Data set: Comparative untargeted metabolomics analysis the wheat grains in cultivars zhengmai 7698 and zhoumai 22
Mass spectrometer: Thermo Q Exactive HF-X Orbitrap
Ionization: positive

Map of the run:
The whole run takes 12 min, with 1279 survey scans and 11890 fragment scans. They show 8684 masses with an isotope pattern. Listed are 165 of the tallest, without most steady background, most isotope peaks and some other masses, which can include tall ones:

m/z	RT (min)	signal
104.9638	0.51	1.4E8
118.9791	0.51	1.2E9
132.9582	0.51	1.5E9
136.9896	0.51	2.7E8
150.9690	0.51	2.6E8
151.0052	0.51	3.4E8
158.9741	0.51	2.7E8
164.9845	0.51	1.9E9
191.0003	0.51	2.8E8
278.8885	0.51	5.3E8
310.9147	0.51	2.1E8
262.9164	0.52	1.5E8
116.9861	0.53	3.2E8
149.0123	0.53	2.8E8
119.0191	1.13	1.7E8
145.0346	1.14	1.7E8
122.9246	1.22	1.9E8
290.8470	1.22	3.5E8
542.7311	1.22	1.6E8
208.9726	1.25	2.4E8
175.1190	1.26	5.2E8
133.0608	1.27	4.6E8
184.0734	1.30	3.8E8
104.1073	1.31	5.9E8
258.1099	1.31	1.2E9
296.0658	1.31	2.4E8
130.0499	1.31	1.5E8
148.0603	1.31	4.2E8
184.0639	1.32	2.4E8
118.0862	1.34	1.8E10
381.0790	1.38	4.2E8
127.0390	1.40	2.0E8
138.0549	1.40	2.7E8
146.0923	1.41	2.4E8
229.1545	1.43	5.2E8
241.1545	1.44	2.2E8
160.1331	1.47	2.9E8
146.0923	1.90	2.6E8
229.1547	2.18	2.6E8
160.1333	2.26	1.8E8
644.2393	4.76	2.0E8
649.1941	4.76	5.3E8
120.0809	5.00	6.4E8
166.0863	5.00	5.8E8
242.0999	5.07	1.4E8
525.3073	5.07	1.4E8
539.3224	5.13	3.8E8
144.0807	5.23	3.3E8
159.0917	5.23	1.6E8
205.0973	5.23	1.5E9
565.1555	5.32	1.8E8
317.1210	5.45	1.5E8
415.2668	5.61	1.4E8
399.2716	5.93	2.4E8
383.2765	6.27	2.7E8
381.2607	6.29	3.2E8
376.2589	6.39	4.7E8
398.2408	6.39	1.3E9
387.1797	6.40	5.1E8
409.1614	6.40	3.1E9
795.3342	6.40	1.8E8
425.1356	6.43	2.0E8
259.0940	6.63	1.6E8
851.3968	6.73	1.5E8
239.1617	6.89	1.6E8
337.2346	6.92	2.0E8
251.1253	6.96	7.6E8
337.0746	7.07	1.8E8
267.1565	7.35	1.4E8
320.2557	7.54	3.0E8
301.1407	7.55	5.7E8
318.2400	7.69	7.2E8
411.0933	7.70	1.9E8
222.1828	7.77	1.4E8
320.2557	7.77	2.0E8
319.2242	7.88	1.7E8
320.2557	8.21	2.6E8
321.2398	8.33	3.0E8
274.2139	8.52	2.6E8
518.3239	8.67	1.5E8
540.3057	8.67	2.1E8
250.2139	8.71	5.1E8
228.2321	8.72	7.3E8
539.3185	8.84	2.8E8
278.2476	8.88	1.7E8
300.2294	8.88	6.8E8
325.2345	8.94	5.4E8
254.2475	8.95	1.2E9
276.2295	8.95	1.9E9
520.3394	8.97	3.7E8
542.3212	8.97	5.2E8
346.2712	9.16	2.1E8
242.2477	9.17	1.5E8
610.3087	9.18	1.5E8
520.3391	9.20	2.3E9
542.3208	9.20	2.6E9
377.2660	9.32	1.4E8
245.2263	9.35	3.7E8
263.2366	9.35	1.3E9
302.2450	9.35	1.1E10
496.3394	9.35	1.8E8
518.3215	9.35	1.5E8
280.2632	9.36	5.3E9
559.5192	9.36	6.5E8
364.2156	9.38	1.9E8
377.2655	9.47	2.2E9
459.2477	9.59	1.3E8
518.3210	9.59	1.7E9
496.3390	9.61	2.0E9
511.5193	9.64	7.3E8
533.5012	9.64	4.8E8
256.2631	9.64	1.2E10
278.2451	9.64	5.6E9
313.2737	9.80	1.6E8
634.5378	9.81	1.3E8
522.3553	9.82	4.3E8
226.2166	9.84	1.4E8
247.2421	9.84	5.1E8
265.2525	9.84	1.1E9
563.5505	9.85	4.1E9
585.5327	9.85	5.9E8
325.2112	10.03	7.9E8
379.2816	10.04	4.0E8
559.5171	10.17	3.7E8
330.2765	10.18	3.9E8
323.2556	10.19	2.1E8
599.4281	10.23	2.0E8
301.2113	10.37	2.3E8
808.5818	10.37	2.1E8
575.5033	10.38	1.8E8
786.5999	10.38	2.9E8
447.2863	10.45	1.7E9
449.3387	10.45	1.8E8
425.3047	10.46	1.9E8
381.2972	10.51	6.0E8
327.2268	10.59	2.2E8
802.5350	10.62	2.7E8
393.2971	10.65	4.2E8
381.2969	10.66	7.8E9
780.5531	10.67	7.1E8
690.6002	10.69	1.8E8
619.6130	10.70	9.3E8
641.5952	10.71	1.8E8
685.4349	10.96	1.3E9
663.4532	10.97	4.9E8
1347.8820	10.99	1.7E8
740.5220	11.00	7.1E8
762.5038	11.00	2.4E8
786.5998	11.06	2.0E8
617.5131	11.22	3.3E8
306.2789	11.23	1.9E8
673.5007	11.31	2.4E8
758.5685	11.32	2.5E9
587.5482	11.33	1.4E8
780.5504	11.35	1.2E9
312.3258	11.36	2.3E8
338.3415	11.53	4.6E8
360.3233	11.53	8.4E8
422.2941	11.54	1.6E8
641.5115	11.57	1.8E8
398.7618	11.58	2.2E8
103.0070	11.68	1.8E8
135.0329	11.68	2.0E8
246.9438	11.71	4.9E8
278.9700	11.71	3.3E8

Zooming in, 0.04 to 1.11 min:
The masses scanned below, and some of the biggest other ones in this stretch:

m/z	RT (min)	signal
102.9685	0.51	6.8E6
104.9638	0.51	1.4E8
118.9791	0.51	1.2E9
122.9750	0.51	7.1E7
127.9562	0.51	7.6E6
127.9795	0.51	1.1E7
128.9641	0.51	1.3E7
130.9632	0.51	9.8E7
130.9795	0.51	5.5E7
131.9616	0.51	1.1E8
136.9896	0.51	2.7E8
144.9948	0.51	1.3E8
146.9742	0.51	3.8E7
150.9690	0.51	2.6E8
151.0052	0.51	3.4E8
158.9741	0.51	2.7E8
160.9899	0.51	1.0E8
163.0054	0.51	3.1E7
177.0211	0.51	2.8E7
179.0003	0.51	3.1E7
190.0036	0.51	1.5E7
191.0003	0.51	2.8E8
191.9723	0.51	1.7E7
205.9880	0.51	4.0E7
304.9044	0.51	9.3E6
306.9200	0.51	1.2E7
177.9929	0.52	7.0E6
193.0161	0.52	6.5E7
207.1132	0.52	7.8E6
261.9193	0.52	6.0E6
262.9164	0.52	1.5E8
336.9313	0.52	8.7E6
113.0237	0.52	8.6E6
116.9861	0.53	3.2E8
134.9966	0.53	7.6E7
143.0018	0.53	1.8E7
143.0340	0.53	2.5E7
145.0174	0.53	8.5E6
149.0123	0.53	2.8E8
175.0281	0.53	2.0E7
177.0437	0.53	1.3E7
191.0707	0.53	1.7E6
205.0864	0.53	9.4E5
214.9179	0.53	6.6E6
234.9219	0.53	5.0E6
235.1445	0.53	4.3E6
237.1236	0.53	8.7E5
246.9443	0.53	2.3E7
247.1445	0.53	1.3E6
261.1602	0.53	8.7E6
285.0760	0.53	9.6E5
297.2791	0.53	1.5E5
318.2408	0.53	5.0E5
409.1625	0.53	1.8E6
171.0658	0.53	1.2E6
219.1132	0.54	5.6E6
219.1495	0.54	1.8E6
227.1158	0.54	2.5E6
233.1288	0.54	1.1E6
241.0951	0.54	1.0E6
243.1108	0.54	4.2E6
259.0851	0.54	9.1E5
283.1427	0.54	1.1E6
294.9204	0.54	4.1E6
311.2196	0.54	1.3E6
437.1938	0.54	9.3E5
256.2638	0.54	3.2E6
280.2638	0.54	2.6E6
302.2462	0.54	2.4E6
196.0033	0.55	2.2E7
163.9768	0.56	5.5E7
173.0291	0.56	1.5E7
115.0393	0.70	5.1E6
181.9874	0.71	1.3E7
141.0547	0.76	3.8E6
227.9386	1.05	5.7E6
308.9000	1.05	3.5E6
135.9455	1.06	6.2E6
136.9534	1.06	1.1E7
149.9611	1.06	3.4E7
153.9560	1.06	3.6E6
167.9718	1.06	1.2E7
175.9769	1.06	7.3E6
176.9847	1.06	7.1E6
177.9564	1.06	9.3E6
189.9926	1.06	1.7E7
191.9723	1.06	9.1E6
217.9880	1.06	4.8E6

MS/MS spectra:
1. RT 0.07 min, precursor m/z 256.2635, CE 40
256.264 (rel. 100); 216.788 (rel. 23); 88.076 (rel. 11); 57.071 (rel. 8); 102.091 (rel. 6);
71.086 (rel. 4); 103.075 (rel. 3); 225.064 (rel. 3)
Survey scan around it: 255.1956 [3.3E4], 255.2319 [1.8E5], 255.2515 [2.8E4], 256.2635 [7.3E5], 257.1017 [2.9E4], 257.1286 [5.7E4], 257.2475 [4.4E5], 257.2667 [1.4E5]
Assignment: The ion is C16H34NO+. (p = 0.92).
Assigned peaks:
m/z 57.071 C4H9+
m/z 71.086 C5H11+
m/z 88.076 C4H10NO+
m/z 102.091 C5H12NO+
m/z 256.264 precursor

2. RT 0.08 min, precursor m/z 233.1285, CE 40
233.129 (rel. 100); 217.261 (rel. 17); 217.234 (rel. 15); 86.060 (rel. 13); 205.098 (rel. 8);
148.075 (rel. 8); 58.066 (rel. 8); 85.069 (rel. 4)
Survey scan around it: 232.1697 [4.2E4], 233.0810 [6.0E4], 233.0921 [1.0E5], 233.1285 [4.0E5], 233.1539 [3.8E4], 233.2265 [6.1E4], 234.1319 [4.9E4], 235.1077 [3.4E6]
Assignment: The ion is C13H17N2O2+. This scan alone may not settle the call. (p = 0.97).
Assigned peaks:
m/z 58.066 C3H8N+
m/z 86.060 C4H8NO+
m/z 148.075 C9H10NO+ (loss of C4H7NO)
m/z 205.098 C11H13N2O2+ (loss of C2H4)
m/z 233.129 precursor

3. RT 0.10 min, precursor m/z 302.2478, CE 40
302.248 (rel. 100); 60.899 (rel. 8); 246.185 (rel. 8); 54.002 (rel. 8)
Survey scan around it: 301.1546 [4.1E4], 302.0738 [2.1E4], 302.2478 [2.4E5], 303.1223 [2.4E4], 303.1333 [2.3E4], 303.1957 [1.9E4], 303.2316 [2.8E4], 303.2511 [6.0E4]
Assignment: Ion formula probably C20H32NO+.

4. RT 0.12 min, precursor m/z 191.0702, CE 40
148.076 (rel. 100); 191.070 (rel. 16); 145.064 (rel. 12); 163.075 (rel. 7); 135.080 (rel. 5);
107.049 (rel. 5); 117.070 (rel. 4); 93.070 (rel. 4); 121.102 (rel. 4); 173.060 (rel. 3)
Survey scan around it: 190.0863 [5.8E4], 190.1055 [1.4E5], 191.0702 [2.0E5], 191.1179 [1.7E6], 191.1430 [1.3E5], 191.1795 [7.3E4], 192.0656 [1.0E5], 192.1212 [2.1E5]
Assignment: Ion formula probably C11H11O3+. Another ion of the same compound would help confirm this. The spectrum may be mixed.

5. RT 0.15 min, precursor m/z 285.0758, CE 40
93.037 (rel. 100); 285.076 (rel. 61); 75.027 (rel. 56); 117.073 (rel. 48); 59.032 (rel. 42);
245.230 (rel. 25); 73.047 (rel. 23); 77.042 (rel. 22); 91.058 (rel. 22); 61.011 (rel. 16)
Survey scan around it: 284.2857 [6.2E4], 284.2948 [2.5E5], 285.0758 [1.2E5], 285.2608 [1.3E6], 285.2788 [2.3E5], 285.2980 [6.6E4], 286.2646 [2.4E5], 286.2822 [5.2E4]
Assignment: No confident formula. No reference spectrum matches. The spectrum may be mixed.

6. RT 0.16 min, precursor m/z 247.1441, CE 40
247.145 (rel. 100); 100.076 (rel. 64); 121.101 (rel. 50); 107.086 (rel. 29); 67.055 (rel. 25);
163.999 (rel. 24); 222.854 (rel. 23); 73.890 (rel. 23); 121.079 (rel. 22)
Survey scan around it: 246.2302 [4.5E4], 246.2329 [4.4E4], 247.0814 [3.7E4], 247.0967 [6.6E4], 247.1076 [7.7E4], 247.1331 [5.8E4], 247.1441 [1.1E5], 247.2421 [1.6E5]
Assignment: Ion formula probably C14H19N2O2+. (p = 0.61) The spectrum may be mixed.
Assigned peaks:
m/z 67.055 C5H7+
m/z 100.076 C5H10NO+
m/z 107.086 C8H11+
m/z 121.101 C9H13+
m/z 247.145 precursor

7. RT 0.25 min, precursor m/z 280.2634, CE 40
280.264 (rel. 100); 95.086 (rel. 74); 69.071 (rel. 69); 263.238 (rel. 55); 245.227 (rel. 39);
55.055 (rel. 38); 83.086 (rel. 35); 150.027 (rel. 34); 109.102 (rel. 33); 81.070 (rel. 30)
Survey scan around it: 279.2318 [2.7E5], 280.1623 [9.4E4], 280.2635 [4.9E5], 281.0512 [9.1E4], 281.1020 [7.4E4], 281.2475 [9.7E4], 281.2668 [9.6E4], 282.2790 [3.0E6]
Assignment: The ion is C18H34NO+. (p = 1.00). Likely class: Fatty Acyls.
Assigned peaks:
m/z 55.055 C4H7+
m/z 69.071 C5H9+
m/z 81.070 C6H9+
m/z 83.086 C6H11+
m/z 95.086 C7H11+
m/z 109.102 C8H13+
m/z 245.227 C18H29+ (loss of H2O + NH3)
m/z 263.238 C18H31O+ (loss of NH3)
m/z 280.264 precursor

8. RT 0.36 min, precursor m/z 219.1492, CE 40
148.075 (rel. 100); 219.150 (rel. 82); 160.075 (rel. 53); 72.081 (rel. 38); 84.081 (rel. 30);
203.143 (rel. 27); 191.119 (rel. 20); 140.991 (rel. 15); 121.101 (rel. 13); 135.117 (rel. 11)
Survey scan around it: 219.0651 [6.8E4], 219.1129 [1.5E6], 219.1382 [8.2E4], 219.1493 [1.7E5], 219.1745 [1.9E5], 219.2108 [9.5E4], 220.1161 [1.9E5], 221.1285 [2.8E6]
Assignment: C13H19N2O+; most likely C13H18N2O as [M+H]+. No structure assigned. (p = 0.92).
Assigned peaks:
m/z 72.081 C4H10N+
m/z 84.081 C5H10N+
m/z 121.101 C9H13+ (loss of C4H6N2O)
m/z 135.117 C10H15+ (loss of C3H4N2O)
m/z 148.075 C9H10NO+ (loss of C4H9N)
m/z 160.075 C10H10NO+ (loss of C3H9N)
m/z 191.119 C11H15N2O+ (loss of C2H4)
m/z 219.150 precursor
Chance of each structure for C13H18N2O [M+H]+:
0.10 CCN1CC2CC(C1)c1cccc(=O)n1C2
0.90 not listed

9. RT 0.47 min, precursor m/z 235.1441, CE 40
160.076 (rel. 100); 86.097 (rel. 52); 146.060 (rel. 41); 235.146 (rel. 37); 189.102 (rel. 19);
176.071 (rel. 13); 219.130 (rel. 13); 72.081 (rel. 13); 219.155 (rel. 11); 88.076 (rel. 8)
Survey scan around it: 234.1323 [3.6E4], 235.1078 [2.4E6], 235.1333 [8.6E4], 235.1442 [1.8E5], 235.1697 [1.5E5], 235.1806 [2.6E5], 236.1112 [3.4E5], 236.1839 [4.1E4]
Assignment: [M+H]+ of C13H18N2O2; best candidate, uncertain: CC(O)CNCCc1c[nH]c2ccc(O)cc12. (p = 0.53) Likely class: Indoles and derivatives. The spectrum may be mixed.
Assigned peaks:
m/z 72.081 C4H10N+
m/z 86.097 C5H12N+
m/z 88.076 C4H10NO+
m/z 146.060 C9H8NO+ (loss of C4H11NO)
m/z 160.076 C10H10NO+ (loss of C3H9NO)
m/z 176.071 C10H10NO2+ (loss of C3H9N)
m/z 189.102 C11H13N2O+ (loss of C2H6O)
m/z 235.146 precursor
Chance of each structure for C13H18N2O2 [M+H]+:
0.53 CC(O)CNCCc1c[nH]c2ccc(O)cc12
0.04 CC(CO)NCCc1c[nH]c2ccc(O)cc12
0.43 not listed

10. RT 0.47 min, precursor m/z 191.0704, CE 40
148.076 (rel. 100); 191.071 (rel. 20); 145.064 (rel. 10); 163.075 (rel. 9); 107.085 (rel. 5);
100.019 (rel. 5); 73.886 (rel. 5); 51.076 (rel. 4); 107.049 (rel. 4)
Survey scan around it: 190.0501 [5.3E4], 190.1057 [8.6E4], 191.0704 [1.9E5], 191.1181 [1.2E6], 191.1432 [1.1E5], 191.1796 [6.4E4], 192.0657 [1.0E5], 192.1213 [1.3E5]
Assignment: Ion formula probably C11H11O3+. Another ion of the same compound would help confirm this. The spectrum may be mixed.

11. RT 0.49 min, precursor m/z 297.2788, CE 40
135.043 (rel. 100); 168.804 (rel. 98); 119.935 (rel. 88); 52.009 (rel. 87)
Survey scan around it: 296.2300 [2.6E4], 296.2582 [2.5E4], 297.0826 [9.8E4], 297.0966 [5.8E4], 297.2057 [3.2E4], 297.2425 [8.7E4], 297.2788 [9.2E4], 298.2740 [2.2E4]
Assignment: Ion formula probably C19H37O2+. Some main peaks are unassigned, so the spectrum may be mixed. The spectrum may be mixed.

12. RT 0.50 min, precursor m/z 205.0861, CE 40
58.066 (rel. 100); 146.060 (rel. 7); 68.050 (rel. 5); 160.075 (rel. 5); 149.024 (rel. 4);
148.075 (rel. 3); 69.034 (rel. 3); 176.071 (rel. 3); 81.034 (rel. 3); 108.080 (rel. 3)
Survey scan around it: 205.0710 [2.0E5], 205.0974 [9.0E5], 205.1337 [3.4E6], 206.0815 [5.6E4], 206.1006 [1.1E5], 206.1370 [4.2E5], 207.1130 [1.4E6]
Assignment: By mass alone: 68.050 C4H6N+, 58.066 C3H8N+. No confident formula. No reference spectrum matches. The spectrum may be mixed.

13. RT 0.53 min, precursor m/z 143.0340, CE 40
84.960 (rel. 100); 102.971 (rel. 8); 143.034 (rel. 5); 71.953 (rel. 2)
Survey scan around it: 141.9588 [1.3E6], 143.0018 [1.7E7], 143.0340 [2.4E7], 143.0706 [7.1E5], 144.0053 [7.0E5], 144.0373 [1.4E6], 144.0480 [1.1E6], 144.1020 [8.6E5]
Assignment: Ion formula probably C6H7O4+. Some main peaks are unassigned, so the spectrum may be mixed.

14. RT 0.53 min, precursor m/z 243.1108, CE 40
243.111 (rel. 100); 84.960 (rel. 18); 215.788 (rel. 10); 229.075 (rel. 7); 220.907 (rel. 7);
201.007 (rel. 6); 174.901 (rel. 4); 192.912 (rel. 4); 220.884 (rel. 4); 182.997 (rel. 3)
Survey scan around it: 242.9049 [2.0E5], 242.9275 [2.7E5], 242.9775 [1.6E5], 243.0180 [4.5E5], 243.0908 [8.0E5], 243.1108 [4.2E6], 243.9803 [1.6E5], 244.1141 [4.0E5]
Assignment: The ion is C12H16N2NaO2+. Another ion of the same compound would help confirm this.

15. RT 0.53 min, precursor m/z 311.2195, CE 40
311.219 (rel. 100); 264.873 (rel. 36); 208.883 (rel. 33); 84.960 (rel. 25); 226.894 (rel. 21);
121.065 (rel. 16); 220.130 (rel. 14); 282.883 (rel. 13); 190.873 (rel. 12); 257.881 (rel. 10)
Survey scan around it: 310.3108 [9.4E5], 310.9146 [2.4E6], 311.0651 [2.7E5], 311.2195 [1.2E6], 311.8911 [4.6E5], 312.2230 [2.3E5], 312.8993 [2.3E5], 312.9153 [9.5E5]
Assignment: Ion formula probably C16H32NaO4+. Another ion of the same compound would help confirm this. Some main peaks are unassigned, so the spectrum may be mixed. The spectrum may be mixed.

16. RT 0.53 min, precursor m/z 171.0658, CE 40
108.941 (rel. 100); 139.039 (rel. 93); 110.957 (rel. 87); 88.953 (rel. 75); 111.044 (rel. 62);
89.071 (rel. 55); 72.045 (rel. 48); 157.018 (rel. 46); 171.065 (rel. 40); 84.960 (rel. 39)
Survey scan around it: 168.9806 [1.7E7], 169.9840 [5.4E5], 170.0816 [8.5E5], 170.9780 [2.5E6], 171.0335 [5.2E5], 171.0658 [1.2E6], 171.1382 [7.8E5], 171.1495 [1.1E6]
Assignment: The ion is C8H11O4+. This scan alone may not settle the call. Some main peaks are unassigned, so the spectrum may be mixed. The spectrum may be mixed.

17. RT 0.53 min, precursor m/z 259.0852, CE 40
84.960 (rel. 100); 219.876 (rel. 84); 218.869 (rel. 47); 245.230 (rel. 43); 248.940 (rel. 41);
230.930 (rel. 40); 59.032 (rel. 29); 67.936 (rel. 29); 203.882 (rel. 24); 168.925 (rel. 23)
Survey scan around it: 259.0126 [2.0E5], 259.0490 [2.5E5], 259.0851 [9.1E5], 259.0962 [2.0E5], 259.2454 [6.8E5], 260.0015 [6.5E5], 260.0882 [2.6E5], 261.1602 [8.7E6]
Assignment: No confident formula. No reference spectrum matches. The spectrum may be mixed.

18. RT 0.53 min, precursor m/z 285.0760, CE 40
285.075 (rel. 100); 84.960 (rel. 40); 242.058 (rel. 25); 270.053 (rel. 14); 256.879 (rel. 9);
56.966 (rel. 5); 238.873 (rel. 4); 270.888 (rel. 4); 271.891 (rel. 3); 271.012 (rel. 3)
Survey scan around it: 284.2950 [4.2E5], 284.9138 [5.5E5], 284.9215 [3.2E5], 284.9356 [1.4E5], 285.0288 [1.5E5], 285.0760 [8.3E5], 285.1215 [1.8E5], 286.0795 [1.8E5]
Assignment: The ion is C16H13O5+. This scan alone may not settle the call. The spectrum may be mixed.

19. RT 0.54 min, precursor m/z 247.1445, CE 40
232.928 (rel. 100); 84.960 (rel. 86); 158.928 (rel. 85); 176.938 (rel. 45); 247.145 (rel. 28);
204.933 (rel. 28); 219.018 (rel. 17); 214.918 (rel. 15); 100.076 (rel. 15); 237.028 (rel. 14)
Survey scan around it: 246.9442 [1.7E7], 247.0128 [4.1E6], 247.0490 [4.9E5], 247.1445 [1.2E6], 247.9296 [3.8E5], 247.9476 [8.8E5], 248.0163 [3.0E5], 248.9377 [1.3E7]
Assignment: Ion formula probably C14H19N2O2+. This scan alone may not settle the call. Some main peaks are unassigned, so the spectrum may be mixed. The spectrum may be mixed.

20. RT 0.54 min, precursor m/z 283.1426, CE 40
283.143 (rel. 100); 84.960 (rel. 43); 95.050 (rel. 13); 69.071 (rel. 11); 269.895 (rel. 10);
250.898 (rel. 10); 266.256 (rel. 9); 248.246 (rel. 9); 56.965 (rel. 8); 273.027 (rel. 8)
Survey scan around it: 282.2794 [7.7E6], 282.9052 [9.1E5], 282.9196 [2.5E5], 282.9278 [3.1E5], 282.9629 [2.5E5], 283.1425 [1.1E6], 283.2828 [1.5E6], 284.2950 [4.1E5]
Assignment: By mass alone: 95.050 C6H7O+, 69.071 C5H9+. No confident formula. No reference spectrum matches. The spectrum may be mixed.

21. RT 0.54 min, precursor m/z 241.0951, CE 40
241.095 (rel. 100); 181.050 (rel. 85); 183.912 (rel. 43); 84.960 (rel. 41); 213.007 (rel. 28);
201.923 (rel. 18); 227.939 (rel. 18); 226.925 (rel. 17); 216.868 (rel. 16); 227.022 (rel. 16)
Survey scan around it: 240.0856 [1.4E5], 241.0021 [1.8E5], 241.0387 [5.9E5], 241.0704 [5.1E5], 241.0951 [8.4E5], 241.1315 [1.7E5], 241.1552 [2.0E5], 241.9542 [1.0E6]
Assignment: Ion formula probably C12H14N2NaO2+. Another ion of the same compound would help confirm this. Some main peaks are unassigned, so the spectrum may be mixed. The spectrum may be mixed.

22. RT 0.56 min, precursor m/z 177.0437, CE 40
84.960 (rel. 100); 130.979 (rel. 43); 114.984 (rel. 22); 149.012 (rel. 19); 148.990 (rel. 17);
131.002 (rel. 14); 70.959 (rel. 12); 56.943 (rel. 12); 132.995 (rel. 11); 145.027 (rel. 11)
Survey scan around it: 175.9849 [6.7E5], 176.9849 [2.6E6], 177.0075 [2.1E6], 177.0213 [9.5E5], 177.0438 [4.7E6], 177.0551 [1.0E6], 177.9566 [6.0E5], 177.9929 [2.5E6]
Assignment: Probably not a sample metabolite as such: calcium adduct ion, CaC6H12NONa+. (p = 0.84) The spectrum may be mixed.

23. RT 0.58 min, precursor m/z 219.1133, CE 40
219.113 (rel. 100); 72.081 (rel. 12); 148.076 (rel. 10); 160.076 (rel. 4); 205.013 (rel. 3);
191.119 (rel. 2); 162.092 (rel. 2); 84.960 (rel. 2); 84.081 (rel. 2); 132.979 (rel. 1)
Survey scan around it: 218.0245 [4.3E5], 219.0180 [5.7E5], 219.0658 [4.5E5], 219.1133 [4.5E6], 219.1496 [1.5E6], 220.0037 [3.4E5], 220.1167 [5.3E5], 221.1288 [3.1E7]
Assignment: [M+H]+ of C12H14N2O2; probably N-Formylcytisine, O=CN1CC2CC(C1)c1cccc(=O)n1C2 or a near isomer. (p = 0.74).
Assigned peaks:
m/z 72.081 C4H10N+
m/z 84.081 C5H10N+
m/z 148.076 C9H10NO+ (loss of C3H5NO)
m/z 160.076 C10H10NO+ (loss of C2H5NO)
m/z 162.092 C10H12NO+ (loss of C2H3NO)
m/z 191.119 C11H15N2O+ (loss of CO)
m/z 219.113 precursor
Chance of each structure for C12H14N2O2 [M+H]+:
0.49 N-Formylcytisine, O=CN1CC2CC(C1)c1cccc(=O)n1C2
0.51 not listed

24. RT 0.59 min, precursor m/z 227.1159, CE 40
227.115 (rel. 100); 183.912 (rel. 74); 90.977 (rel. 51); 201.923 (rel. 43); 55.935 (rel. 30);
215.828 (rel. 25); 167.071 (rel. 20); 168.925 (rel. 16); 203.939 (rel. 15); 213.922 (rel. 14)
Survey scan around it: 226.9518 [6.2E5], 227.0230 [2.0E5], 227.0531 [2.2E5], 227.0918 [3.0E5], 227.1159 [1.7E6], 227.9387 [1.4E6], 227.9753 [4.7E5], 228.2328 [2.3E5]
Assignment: Reads as inorganic or metal-containing ion. (p = 0.80) The spectrum may be mixed.

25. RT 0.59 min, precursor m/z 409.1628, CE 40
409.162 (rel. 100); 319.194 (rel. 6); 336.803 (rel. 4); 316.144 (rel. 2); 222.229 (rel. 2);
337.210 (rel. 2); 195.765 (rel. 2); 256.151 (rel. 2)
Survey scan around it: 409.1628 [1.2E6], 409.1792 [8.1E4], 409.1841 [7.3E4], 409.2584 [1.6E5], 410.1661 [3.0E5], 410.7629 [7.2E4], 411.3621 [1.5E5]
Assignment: Ion formula probably C22H26NaO6+. Another ion of the same compound would help confirm this.

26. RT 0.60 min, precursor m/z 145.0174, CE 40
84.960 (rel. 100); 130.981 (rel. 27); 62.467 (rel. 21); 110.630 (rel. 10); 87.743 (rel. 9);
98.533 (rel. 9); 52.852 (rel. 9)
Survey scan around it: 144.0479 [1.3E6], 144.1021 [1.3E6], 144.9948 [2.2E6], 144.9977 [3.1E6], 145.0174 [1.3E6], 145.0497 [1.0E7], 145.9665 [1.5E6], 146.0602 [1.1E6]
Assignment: Reads as inorganic or metal-containing ion. This scan alone may not settle the call. (p = 0.78) The spectrum may be mixed.

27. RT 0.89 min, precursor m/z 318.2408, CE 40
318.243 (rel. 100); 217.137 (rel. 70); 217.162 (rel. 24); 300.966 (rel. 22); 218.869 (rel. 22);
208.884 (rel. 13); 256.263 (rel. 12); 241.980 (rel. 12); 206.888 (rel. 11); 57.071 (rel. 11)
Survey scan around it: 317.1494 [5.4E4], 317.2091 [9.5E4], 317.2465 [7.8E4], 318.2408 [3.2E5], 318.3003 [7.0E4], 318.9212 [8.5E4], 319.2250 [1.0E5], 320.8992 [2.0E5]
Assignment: By mass alone: 57.071 C4H9+. No confident formula. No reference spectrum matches.

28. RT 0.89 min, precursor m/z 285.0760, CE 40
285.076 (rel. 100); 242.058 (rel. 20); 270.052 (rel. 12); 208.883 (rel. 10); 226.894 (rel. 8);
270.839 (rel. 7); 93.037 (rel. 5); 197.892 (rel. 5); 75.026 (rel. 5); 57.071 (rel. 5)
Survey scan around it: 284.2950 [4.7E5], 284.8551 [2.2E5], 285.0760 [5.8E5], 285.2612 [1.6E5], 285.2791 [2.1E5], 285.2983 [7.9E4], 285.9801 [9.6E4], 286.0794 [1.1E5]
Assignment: [M+H]+ of C16H12O5; a weak lead is Genkwanin, COc1cc(O)c2c(=O)cc(-c3ccc(O)cc3)oc2c1 or something close to it. The spectrum may be mixed.

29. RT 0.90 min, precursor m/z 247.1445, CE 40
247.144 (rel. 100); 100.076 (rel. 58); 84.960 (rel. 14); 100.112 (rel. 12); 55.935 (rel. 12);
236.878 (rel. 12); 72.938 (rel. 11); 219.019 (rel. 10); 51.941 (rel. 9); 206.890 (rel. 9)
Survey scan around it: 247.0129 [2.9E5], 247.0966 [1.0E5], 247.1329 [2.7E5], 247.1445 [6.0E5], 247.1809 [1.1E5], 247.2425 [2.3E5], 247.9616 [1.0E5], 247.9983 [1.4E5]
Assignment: By mass alone: 100.112 C6H14N+, 100.076 C5H10NO+. Formula candidates: C14H19N2O2+ 0.09. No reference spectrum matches. The spectrum may be mixed.

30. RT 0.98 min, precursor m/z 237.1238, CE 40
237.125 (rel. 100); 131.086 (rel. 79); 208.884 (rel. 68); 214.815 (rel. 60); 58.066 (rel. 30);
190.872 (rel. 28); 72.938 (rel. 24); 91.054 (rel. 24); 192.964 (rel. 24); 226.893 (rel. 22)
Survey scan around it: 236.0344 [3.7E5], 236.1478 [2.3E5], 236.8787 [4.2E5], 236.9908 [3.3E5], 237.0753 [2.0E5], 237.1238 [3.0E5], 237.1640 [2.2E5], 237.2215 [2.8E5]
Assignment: Ion formula probably C12H17N2O3+. Another ion of the same compound would help confirm this. The spectrum may be mixed.

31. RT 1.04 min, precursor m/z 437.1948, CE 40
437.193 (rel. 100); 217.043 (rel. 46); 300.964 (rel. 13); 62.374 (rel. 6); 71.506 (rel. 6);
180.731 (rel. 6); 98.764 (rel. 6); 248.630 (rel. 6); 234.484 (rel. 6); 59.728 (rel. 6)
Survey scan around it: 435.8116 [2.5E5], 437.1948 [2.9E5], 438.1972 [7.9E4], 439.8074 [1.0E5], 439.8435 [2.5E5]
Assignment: Ion formula probably C24H30NaO6+. Another ion of the same compound would help confirm this.

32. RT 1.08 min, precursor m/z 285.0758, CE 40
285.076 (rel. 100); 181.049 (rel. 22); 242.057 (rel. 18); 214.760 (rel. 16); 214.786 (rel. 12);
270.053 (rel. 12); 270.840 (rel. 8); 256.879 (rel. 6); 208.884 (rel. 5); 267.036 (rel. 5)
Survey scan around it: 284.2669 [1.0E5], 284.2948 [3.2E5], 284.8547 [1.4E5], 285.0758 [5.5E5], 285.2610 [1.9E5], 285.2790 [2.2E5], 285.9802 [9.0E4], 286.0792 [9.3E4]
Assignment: The ion is C16H13O5+. The spectrum may be mixed.

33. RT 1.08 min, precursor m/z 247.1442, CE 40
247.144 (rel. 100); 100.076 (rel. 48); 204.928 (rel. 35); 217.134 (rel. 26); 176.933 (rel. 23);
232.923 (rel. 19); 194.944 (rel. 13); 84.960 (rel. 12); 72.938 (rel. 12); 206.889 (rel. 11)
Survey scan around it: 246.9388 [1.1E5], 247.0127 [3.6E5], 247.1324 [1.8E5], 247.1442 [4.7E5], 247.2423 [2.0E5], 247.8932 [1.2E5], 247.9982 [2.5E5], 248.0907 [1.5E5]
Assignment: Ion formula probably C14H19N2O2+. This spectrum alone may not be enough to confirm it. The spectrum may be mixed.

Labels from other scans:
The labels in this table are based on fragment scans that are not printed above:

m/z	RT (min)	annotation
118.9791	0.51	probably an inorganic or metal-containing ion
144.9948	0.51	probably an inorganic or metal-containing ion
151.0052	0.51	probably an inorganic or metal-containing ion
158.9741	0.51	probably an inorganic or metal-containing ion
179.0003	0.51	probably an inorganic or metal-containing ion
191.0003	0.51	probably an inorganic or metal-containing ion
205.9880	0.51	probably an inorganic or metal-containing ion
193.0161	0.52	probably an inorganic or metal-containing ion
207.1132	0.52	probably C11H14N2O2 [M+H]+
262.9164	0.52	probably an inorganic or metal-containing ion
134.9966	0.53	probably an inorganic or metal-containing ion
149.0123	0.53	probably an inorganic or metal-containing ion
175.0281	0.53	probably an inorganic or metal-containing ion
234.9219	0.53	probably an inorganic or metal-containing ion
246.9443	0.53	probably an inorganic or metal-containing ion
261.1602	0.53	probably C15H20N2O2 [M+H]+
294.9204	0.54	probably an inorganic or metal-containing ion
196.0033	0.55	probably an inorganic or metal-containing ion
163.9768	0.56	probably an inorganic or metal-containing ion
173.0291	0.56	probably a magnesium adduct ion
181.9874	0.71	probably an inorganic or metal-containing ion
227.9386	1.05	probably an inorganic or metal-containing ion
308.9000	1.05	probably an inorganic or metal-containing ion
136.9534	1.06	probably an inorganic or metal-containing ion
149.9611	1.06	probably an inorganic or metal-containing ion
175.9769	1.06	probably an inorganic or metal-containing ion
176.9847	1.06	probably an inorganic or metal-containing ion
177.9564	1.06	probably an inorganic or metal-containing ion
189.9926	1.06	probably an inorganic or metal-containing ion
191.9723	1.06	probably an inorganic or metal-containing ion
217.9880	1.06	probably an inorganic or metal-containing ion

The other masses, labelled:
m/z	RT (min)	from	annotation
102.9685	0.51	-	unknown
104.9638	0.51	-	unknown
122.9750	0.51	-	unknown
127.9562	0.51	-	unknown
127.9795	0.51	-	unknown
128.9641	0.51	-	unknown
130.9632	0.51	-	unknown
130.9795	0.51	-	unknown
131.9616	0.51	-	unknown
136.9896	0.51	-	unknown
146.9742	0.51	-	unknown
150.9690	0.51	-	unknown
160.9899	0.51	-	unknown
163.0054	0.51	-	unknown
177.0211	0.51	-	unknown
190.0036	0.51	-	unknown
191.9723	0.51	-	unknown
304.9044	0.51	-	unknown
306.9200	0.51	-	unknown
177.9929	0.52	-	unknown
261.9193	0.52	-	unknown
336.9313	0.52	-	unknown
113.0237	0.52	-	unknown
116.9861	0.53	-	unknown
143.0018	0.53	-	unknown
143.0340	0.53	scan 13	tentatively C6H7O4+ (the spectrum may be mixed)
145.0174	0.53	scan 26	probably an inorganic or metal-containing ion
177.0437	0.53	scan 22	probably a calcium adduct ion
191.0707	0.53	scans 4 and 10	tentatively C11H11O3+ (the spectrum may be mixed)
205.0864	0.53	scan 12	unknown
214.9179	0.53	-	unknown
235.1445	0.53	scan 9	tentatively CC(O)CNCCc1c[nH]c2ccc(O)cc12, C13H18N2O2 [M+H]+ (the spectrum may be mixed)
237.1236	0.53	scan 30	tentatively C12H17N2O3+ (the spectrum may be mixed)
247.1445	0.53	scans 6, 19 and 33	tentatively C14H19N2O2+ (the spectrum may be mixed)
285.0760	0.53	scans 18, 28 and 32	tentatively Genkwanin or an isomer, C16H12O5 [M+H]+ (the spectrum may be mixed)
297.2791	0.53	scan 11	tentatively C19H37O2+ (the spectrum may be mixed)
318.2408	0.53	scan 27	unknown
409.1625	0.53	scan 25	tentatively C22H26NaO6+
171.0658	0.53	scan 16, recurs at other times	probably C8H11O4+ (the spectrum may be mixed) (perhaps background, or a peak's tail)
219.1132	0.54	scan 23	likely N-Formylcytisine or an isomer, C12H14N2O2 [M+H]+
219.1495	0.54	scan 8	probably C13H18N2O [M+H]+
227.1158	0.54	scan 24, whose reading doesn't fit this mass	unknown
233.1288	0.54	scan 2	probably C13H17N2O2+
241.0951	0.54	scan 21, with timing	probably [M+Na]+ of the molecule that gives 219.1132 (likely N-Formylcytisine or an isomer)
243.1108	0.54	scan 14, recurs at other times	probably C12H16N2NaO2+ (perhaps background, or a peak's tail)
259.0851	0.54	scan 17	unknown
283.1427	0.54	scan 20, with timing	probably [M+Na]+ of the molecule that gives 261.1602 (C15H20N2O2)
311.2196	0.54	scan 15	tentatively C16H32NaO4+ (the spectrum may be mixed)
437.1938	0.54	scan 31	tentatively C24H30NaO6+
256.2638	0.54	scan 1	C16H34NO+
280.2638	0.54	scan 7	C18H34NO+
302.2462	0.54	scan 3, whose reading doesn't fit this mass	unknown
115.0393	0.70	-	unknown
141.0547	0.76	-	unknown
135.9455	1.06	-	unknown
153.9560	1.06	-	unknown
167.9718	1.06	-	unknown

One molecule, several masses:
- At 0.53 min, 2 masses probably come from one molecule, C15H20N2O2: 261.1602 [M+H]+ and 283.1427 [M+Na]+.
- At 0.54 min, 2 masses probably come from one molecule, likely N-Formylcytisine or an isomer (C12H14N2O2): 219.1132 [M+H]+ and 241.0951 [M+Na]+.